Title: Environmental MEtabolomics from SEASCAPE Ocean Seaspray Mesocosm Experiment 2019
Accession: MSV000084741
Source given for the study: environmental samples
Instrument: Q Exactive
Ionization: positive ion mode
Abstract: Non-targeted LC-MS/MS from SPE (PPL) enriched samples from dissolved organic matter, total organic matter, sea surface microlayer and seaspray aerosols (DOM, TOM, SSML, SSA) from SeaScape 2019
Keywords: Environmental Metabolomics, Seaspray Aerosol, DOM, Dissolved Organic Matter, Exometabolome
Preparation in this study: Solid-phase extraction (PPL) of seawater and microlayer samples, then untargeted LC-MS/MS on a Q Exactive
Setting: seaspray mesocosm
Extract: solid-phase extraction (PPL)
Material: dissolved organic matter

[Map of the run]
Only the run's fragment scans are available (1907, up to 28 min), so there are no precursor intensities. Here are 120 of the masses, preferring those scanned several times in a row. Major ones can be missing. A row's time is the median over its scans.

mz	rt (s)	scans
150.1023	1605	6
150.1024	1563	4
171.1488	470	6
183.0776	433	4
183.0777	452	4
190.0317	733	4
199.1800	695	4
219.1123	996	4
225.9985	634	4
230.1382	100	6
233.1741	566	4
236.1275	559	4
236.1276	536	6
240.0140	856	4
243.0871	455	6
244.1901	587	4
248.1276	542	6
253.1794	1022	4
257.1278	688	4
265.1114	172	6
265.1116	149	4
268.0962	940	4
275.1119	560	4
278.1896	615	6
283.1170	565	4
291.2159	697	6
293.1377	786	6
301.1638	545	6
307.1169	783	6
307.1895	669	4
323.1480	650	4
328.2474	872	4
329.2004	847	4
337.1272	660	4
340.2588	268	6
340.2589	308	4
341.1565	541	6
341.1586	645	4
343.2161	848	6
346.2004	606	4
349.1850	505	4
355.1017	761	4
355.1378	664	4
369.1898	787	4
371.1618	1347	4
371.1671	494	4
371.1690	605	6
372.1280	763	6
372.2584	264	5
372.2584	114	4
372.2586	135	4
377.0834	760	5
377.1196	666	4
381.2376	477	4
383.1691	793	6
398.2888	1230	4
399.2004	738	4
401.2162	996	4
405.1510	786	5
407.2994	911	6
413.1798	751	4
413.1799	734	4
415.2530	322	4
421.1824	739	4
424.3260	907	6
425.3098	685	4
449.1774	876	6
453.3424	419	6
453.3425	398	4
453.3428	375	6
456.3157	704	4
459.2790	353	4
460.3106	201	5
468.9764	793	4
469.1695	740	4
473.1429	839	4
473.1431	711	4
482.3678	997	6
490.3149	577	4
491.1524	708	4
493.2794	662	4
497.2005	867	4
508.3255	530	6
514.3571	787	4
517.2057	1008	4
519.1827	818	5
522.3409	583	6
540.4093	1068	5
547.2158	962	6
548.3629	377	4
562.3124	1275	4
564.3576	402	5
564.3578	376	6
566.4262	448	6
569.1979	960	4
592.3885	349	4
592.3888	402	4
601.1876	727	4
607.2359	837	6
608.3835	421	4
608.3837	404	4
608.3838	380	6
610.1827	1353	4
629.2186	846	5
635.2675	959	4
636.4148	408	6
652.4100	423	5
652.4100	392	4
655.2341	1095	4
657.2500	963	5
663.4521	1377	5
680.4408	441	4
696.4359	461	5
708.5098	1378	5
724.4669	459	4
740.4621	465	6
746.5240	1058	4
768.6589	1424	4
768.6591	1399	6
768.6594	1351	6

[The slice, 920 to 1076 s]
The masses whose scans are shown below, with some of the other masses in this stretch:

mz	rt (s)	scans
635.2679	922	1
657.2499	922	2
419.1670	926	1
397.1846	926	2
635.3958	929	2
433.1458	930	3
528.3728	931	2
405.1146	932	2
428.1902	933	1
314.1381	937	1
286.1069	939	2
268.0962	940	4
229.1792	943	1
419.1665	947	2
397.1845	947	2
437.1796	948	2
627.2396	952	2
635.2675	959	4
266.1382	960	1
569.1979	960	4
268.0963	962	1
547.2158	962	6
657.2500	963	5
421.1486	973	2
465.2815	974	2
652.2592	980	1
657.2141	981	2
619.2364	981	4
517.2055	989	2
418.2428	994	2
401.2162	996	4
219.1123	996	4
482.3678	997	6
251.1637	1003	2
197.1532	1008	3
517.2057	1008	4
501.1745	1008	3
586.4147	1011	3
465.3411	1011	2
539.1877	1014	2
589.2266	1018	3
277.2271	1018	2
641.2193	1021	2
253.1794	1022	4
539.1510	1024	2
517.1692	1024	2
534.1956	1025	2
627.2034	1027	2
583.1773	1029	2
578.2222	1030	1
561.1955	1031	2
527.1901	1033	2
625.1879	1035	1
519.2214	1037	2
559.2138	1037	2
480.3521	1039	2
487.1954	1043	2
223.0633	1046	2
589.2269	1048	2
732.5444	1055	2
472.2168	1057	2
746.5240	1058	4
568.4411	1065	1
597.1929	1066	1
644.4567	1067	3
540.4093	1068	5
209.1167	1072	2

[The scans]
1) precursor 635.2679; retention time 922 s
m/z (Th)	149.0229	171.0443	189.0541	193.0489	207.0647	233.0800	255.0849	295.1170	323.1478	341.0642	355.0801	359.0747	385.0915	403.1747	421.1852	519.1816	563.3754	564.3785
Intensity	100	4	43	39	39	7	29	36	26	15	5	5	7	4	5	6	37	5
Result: Likely formula C32H42O13 ([M+H]+, ion C32H43O13+). Another ion of the same compound would help confirm this. Estimated probability 0.89.
Peak formulas, by exact mass:
149.0229 C8H5O3+
171.0443 C11H7O2+
189.0541 C11H9O3+
193.0489 C10H9O4+
207.0647 C11H11O4+
233.0800 C13H13O4+
255.0849 C12H15O6+
295.1170 C15H19O6+
323.1478 C17H23O6+
341.0642 C18H13O7+
355.0801 C19H15O7+
359.0747 C18H15O8+
385.0915 C20H17O8+
403.1747 C22H27O7+
421.1852 C22H29O8+

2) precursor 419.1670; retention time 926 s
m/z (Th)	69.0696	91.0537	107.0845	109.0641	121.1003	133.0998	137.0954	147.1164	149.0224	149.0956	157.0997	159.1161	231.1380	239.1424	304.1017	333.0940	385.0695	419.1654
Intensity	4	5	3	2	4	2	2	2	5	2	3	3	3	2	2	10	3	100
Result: Best ion formula, uncertain: C20H28NaO8+. Estimated probability 0.89.
Peak formulas, by exact mass:
69.0696 C5H9+
91.0537 C7H7+
107.0845 C8H11+
109.0641 C7H9O+
121.1003 C9H13+
133.0998 C10H13+
137.0954 C9H13O+
147.1164 C11H15+
149.0224 C8H5O3+
149.0956 C10H13O+
157.0997 C12H13+
159.1161 C12H15+
231.1380 C15H19O2+
239.1424 C17H19O+
333.0940 C15H18NaO7+ loss of C5H10O
419.1654 precursor

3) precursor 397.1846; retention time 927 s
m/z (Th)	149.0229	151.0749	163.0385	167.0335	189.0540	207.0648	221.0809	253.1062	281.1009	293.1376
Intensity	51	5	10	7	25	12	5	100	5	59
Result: Likely formula C20H28O8 ([M+H]+, ion C20H29O8+). Estimated probability 0.83. Likely class: Benzene and substituted derivatives.
Peak formulas, by exact mass:
149.0229 C8H5O3+
151.0749 C9H11O2+
163.0385 C9H7O3+
167.0335 C8H7O4+
189.0540 C11H9O3+
207.0648 C11H11O4+
221.0809 C12H13O4+
253.1062 C13H17O5+
281.1009 C14H17O6+
293.1376 C16H21O5+

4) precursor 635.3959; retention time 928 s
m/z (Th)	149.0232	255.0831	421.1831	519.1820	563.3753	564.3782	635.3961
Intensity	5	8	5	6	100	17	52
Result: Likely formula C30H60O12 ([M+Na]+, ion C30H60NaO12+). This scan alone may not settle the call. Estimated probability 0.89.
Peak formulas, by exact mass:
149.0232 C8H5O3+
563.3753 C27H56NaO10+ loss of C3H4O2
635.3961 precursor

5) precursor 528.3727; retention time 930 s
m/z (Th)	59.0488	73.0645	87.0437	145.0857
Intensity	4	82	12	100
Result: Likely formula C25H50O10 ([M+NH4]+, ion C25H54NO10+). Estimated probability 0.84.
Peak formulas, by exact mass:
59.0488 C3H7O+
73.0645 C4H9O+
87.0437 C4H7O2+
145.0857 C7H13O3+

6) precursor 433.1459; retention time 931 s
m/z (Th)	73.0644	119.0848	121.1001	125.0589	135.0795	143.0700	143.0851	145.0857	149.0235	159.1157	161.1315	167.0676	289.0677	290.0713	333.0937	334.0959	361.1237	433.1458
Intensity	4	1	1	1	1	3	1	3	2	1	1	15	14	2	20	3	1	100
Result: Best ion formula, uncertain: C20H26NaO9+. Estimated probability 0.66.
Peak formulas, by exact mass:
73.0644 C4H9O+
119.0848 C9H11+
121.1001 C9H13+
125.0589 C7H9O2+
135.0795 C9H11O+
143.0700 C7H11O3+
143.0851 C11H11+
145.0857 C7H13O3+
149.0235 C8H5O3+
159.1157 C12H15+
161.1315 C12H17+
167.0676 C7H12NaO3+
289.0677 C13H14NaO6+
333.0937 C15H18NaO7+
361.1237 C17H22NaO7+ loss of C3H4O2
433.1458 precursor

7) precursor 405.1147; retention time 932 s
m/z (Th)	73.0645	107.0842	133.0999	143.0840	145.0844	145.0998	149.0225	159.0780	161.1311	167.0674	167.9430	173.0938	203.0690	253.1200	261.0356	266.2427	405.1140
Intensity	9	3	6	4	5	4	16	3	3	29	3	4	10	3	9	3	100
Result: Low-mass fragments fit 149.0225 C8H5O3+, 73.0645 C4H9O+. Possible markers: 149.0225 (phthalate).

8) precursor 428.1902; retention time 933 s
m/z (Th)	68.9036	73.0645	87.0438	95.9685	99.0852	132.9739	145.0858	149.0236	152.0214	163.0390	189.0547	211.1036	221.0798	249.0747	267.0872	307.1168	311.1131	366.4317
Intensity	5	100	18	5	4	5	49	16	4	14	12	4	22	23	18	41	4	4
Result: Likely formula C20H26O9 ([M+NH4]+, ion C20H30NO9+). Estimated probability 0.98.
Peak formulas, by exact mass:
73.0645 C4H9O+
87.0438 C4H7O2+
145.0858 C7H13O3+
149.0236 C8H5O3+
163.0390 C9H7O3+
189.0547 C11H9O3+
221.0798 C12H13O4+
249.0747 C13H13O5+
307.1168 C16H19O6+

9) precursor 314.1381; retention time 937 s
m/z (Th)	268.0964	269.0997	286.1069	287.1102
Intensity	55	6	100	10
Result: [M+H]+ of C18H19NO4, probably Coumarin 314, CCOC(=O)c1cc2cc3c4c(c2oc1=O)CCCN4CCC3. Estimated probability 0.86. Likely class: Coumarins and derivatives.
Possible structures for C18H19NO4 [M+H]+ (probability):
86% Coumarin 314, CCOC(=O)c1cc2cc3c4c(c2oc1=O)CCCN4CCC3
14% something else
Peak formulas, by exact mass:
268.0964 C16H14NO3+ loss of C2H6O
286.1069 C16H16NO4+ loss of C2H4

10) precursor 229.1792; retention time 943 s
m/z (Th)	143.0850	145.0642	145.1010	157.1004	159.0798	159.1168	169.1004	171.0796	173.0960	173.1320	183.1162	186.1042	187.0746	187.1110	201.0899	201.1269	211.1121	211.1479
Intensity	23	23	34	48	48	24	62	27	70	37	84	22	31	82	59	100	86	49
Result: No confident match or formula.

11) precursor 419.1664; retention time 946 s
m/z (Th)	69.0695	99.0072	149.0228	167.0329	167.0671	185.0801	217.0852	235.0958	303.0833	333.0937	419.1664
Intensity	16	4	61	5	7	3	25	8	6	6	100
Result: Best ion formula, uncertain: C20H28NaO8+. This scan alone may not settle the call. Estimated probability 0.86.
Peak formulas, by exact mass:
69.0695 C5H9+
99.0072 C4H3O3+
149.0228 C8H5O3+
167.0329 C8H7O4+
167.0671 C7H12NaO3+
185.0801 C9H13O4+
217.0852 C13H13O3+
235.0958 C13H15O4+
303.0833 C14H16NaO6+
333.0937 C15H18NaO7+ loss of C5H10O
419.1664 precursor

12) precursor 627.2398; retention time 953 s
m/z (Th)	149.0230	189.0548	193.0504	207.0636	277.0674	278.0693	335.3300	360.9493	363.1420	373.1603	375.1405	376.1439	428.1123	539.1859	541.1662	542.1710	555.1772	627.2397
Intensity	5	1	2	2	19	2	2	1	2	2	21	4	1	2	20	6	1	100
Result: Likely formula C31H40O12 ([M+Na]+, ion C31H40NaO12+). Estimated probability 0.85.
Peak formulas, by exact mass:
149.0230 C8H5O3+
189.0548 C11H9O3+
207.0636 C11H11O4+
277.0674 C12H14NaO6+
363.1420 C19H23O7+
373.1603 C19H26NaO6+
375.1405 C18H24NaO7+
539.1859 C27H32NaO10+ loss of C4H8O2
541.1662 C26H30NaO11+ loss of C5H10O
627.2397 precursor

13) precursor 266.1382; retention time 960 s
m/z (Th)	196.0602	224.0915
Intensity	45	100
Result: Neutral losses: C3H6 to 224.0915. Formula candidates: C14H20NO4+, score 0.85. Assuming C14H20NO4+: assigned product ions: 224.0915 C11H14NO4+, 196.0602 C9H10NO4+.

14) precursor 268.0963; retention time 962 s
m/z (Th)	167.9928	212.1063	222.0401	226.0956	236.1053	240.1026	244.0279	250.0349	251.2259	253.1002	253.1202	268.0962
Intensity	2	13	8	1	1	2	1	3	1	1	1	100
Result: Composition C16H14NO3+; not identified further.

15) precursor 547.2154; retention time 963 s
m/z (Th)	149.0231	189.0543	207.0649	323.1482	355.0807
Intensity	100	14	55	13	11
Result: Best ion formula, uncertain: C28H35O11+. Estimated probability 0.58.
Peak formulas, by exact mass:
149.0231 C8H5O3+
189.0543 C11H9O3+
207.0649 C11H11O4+
323.1482 C17H23O6+
355.0807 C19H15O7+

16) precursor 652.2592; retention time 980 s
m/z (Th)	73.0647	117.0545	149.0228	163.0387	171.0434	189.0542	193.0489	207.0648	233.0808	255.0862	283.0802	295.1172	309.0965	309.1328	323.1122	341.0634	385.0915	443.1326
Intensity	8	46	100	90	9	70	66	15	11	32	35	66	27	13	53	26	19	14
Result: Likely formula C31H38O14 ([M+NH4]+, ion C31H42NO14+). Estimated probability 0.95.
Peak formulas, by exact mass:
73.0647 C4H9O+
117.0545 C5H9O3+
149.0228 C8H5O3+
163.0387 C9H7O3+
171.0434 C11H7O2+
189.0542 C11H9O3+
193.0489 C10H9O4+
207.0648 C11H11O4+
233.0808 C13H13O4+
255.0862 C12H15O6+
283.0802 C13H15O7+
295.1172 C15H19O6+
309.0965 C15H17O7+
309.1328 C16H21O6+
323.1122 C16H19O7+
385.0915 C20H17O8+
443.1326 C23H23O9+

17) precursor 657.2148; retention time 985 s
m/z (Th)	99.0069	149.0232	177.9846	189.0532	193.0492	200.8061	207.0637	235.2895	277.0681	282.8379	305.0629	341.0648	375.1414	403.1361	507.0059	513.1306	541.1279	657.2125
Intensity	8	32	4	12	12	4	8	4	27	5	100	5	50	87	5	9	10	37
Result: Elutes with scan 16, and the two masses fit one molecule, C31H38O14, as [M+NH4]+ there and [M+Na]+ here. The ion is then C31H38NaO14+.
Peak formulas, by exact mass:
99.0069 C4H3O3+
149.0232 C8H5O3+
189.0532 C11H9O3+
193.0492 C10H9O4+
207.0637 C11H11O4+
277.0681 C12H14NaO6+
305.0629 C13H14NaO7+
341.0648 C18H13O7+
375.1414 C18H24NaO7+
403.1361 C19H24NaO8+
657.2125 precursor

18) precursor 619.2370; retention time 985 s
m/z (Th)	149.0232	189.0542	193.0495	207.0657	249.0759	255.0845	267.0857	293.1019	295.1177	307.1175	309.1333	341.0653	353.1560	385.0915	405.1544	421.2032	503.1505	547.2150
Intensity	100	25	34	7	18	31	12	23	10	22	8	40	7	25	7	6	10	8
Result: Best ion formula, uncertain: C31H39O13+. Another ion of the same compound would help confirm this. Estimated probability 0.67.
Peak formulas, by exact mass:
149.0232 C8H5O3+
189.0542 C11H9O3+
193.0495 C10H9O4+
249.0759 C13H13O5+
267.0857 C13H15O6+
293.1019 C15H17O6+
307.1175 C16H19O6+
341.0653 C18H13O7+
385.0915 C20H17O8+
405.1544 C21H25O8+
547.2150 C28H35O11+ loss of C3H4O2

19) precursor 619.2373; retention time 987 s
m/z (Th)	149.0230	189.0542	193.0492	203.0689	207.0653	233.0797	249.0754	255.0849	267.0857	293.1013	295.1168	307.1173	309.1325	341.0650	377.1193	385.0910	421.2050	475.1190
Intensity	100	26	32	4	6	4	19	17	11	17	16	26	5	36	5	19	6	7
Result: Best ion formula, uncertain: C31H39O13+. Another ion of the same compound would help confirm this. Estimated probability 0.62.
Peak formulas, by exact mass:
149.0230 C8H5O3+
189.0542 C11H9O3+
193.0492 C10H9O4+
203.0689 C12H11O3+
207.0653 C11H11O4+
233.0797 C13H13O4+
249.0754 C13H13O5+
255.0849 C12H15O6+
267.0857 C13H15O6+
293.1013 C15H17O6+
295.1168 C15H19O6+
307.1173 C16H19O6+
309.1325 C16H21O6+
341.0650 C18H13O7+
385.0910 C20H17O8+
421.2050 C19H33O10+

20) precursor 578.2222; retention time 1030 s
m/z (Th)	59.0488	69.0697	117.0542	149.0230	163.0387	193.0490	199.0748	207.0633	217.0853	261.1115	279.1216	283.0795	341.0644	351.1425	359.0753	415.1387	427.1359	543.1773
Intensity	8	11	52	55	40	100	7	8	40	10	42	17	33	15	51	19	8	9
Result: Likely formula C28H32O12 ([M+NH4]+, ion C28H36NO12+). Estimated probability 0.96.
Peak formulas, by exact mass:
59.0488 C3H7O+
69.0697 C5H9+
117.0542 C5H9O3+
149.0230 C8H5O3+
163.0387 C9H7O3+
193.0490 C10H9O4+
199.0748 C13H11O2+
217.0853 C13H13O3+
261.1115 C15H17O4+
279.1216 C15H19O5+
283.0795 C13H15O7+
341.0644 C18H13O7+
351.1425 C18H23O7+
359.0753 C18H15O8+
415.1387 C22H23O8+

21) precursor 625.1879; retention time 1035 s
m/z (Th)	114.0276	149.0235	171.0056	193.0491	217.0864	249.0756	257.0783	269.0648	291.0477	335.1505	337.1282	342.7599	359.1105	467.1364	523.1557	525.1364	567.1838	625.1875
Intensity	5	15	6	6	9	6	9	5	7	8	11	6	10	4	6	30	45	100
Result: Likely formula C30H34O13 ([M+Na]+, ion C30H34NaO13+). Estimated probability 0.94.
Peak formulas, by exact mass:
149.0235 C8H5O3+
193.0491 C10H9O4+
249.0756 C13H13O5+
257.0783 C13H14NaO4+
269.0648 C12H13O7+
337.1282 C17H21O7+
359.1105 C19H19O7+
523.1557 C26H28NaO10+
567.1838 C30H31O11+
625.1875 precursor

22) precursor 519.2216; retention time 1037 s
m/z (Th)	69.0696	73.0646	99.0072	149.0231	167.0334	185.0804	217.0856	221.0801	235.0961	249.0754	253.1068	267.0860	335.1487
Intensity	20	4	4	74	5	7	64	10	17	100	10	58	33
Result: Formula only (level 4): ion C27H35O10+; adduct uncertain.
Peak formulas, by exact mass:
69.0696 C5H9+
73.0646 C4H9O+
99.0072 C4H3O3+
149.0231 C8H5O3+
167.0334 C8H7O4+
185.0804 C9H13O4+
217.0856 C13H13O3+
221.0801 C12H13O4+
235.0961 C13H15O4+
249.0754 C13H13O5+
253.1068 C13H17O5+
267.0860 C13H15O6+
335.1487 C18H23O6+

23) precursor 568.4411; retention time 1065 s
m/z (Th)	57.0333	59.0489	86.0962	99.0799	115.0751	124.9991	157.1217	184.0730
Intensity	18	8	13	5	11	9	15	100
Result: Low-mass fragments fit 157.1217 C9H17O2+, 115.0751 C6H11O2+, 99.0799 C6H11O+, 86.0962 C5H12N+, 59.0489 C3H7O+, 57.0333 C3H5O+.

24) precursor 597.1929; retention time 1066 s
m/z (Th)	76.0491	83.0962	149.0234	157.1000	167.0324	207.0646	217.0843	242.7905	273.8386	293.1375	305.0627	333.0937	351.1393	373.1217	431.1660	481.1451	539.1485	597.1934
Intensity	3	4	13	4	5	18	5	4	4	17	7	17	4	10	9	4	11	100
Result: Likely formula C29H34O12 ([M+Na]+, ion C29H34NaO12+). Estimated probability 0.78.
Peak formulas, by exact mass:
149.0234 C8H5O3+
157.1000 C12H13+
167.0324 C8H7O4+
207.0646 C11H11O4+
217.0843 C13H13O3+
293.1375 C16H21O5+
305.0627 C13H14NaO7+
333.0937 C15H18NaO7+
351.1393 C16H24NaO7+
431.1660 C21H28NaO8+
481.1451 C24H26NaO9+
597.1934 precursor

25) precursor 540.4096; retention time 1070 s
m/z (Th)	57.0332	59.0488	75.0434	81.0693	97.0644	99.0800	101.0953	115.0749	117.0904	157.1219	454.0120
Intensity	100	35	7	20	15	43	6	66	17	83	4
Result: Likely formula C27H54O9 ([M+NH4]+, ion C27H58NO9+). Estimated probability 0.90. Likely class: Organooxygen compounds.
Possible structures for C27H54O9 [M+NH4]+ (probability):
19% C=CCOCC(C)OCC(C)OCC(C)OCC(C)OCC(C)OCC(C)OCC(C)OCC(C)O (in silico)
3% C=CCOC(C)COC(C)COC(C)COC(C)COC(C)COC(C)COC(C)COC(C)CO (in silico)
78% something else
Peak formulas, by exact mass:
57.0332 C3H5O+
59.0488 C3H7O+
75.0434 C3H7O2+
81.0693 C6H9+
97.0644 C6H9O+
99.0800 C6H11O+
101.0953 C6H13O+
115.0749 C6H11O2+
117.0904 C6H13O2+
157.1219 C9H17O2+

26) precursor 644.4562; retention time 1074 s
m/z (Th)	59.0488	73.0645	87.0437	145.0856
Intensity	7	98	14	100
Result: Likely formula C31H62O12 ([M+NH4]+, ion C31H66NO12+). Estimated probability 0.74.
Peak formulas, by exact mass:
59.0488 C3H7O+
73.0645 C4H9O+
87.0437 C4H7O2+
145.0856 C7H13O3+

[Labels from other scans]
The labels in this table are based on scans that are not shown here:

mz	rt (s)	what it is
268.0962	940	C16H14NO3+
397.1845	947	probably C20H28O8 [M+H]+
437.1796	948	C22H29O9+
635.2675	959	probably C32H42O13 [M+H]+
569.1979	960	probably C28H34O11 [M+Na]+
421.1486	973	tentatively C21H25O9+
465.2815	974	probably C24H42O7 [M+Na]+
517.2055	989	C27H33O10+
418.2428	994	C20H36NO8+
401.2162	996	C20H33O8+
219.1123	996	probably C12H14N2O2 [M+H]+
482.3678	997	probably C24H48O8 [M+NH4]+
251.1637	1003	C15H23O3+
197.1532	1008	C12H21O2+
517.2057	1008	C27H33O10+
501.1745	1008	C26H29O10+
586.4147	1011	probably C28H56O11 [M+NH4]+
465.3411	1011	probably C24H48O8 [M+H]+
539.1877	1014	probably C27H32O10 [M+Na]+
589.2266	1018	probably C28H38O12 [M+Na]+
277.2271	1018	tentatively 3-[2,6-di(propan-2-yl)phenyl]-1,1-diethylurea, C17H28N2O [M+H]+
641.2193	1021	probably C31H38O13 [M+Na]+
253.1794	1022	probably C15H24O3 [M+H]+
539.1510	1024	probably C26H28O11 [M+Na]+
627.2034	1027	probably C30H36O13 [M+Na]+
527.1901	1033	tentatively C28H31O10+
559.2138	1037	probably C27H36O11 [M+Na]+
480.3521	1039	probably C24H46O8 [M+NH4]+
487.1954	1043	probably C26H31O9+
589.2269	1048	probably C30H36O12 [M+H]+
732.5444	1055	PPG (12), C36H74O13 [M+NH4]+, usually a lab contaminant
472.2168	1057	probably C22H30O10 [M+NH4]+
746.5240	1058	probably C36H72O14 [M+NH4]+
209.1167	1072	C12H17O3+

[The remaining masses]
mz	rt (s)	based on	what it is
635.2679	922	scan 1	probably C32H42O13 [M+H]+
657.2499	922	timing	probably [M+Na]+ of the molecule that gives 635.2679 (C32H42O13)
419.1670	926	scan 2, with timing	probably [M+Na]+ of the molecule that gives 397.1846 (C20H28O8)
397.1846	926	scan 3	probably C20H28O8 [M+H]+
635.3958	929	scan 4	probably C30H60O12 [M+Na]+
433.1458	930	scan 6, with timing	probably [M+Na]+ of the molecule that gives 428.1902 (C20H26O9)
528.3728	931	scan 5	probably C25H50O10 [M+NH4]+
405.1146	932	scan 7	unassigned
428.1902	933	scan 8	probably C20H26O9 [M+NH4]+
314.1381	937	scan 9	likely Coumarin 314, C18H19NO4 [M+H]+, usually a lab contaminant
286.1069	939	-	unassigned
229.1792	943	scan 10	unassigned
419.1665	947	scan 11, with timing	probably [M+Na]+ of the molecule that gives 397.1845 (C20H28O8)
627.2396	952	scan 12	probably C31H40O12 [M+Na]+
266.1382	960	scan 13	unassigned
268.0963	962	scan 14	probably C16H14NO3+
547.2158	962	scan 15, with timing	probably [M+H]+ of the molecule that gives 569.1979 (C28H34O11)
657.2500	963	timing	probably [M+Na]+ of the molecule that gives 635.2675 (C32H42O13)
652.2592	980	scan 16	probably C31H38O14 [M+NH4]+
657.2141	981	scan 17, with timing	probably [M+Na]+ of the molecule that gives 652.2592 (C31H38O14)
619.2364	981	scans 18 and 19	tentatively C31H39O13+
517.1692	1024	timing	probably [M+H]+ of the molecule that gives 539.1510 (C26H28O11)
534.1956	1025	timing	probably [M+NH4]+ of the molecule that gives 539.1510 (C26H28O11)
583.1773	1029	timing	probably [M+Na]+ of the molecule that gives 578.2222 (C28H32O12)
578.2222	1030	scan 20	probably C28H32O12 [M+NH4]+
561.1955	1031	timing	probably [M+H]+ of the molecule that gives 578.2222 (C28H32O12)
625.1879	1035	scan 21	probably C30H34O13 [M+Na]+
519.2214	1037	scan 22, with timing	probably [M+H-H2O]+ of the molecule that gives 559.2138 (C27H36O11)
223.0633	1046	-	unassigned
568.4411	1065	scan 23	unassigned
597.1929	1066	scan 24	probably C29H34O12 [M+Na]+
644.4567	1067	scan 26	probably C31H62O12 [M+NH4]+
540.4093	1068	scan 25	probably C27H54O9 [M+NH4]+

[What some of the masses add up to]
- At 922 s, 2 masses probably come from one molecule, C32H42O13: 635.2679 [M+H]+ and 657.2499 [M+Na]+.
- At 926 s, 2 masses probably come from one molecule, C20H28O8: 397.1846 [M+H]+ and 419.1670 [M+Na]+.
- At 933 s, 2 masses probably come from one molecule, C20H26O9: 428.1902 [M+NH4]+ and 433.1458 [M+Na]+.
- At 947 s, 2 masses probably come from one molecule, C20H28O8: 397.1845 [M+H]+ and 419.1665 [M+Na]+.
- At 959 s, 2 masses probably come from one molecule, C32H42O13: 635.2675 [M+H]+ and 657.2500 [M+Na]+.
- At 960 s, 2 masses probably come from one molecule, C28H34O11: 569.1979 [M+Na]+ and 547.2158 [M+H]+.
- At 980 s, 2 masses probably come from one molecule, C31H38O14: 652.2592 [M+NH4]+ and 657.2141 [M+Na]+.
- At 1024 s, 3 masses probably come from one molecule, C26H28O11: 539.1510 [M+Na]+, 517.1692 [M+H]+ and 534.1956 [M+NH4]+.
- At 1030 s, 3 masses probably come from one molecule, C28H32O12: 578.2222 [M+NH4]+, 561.1955 [M+H]+ and 583.1773 [M+Na]+.
- At 1037 s, 2 masses probably come from one molecule, C27H36O11: 559.2138 [M+Na]+ and 519.2214 [M+H-H2O]+.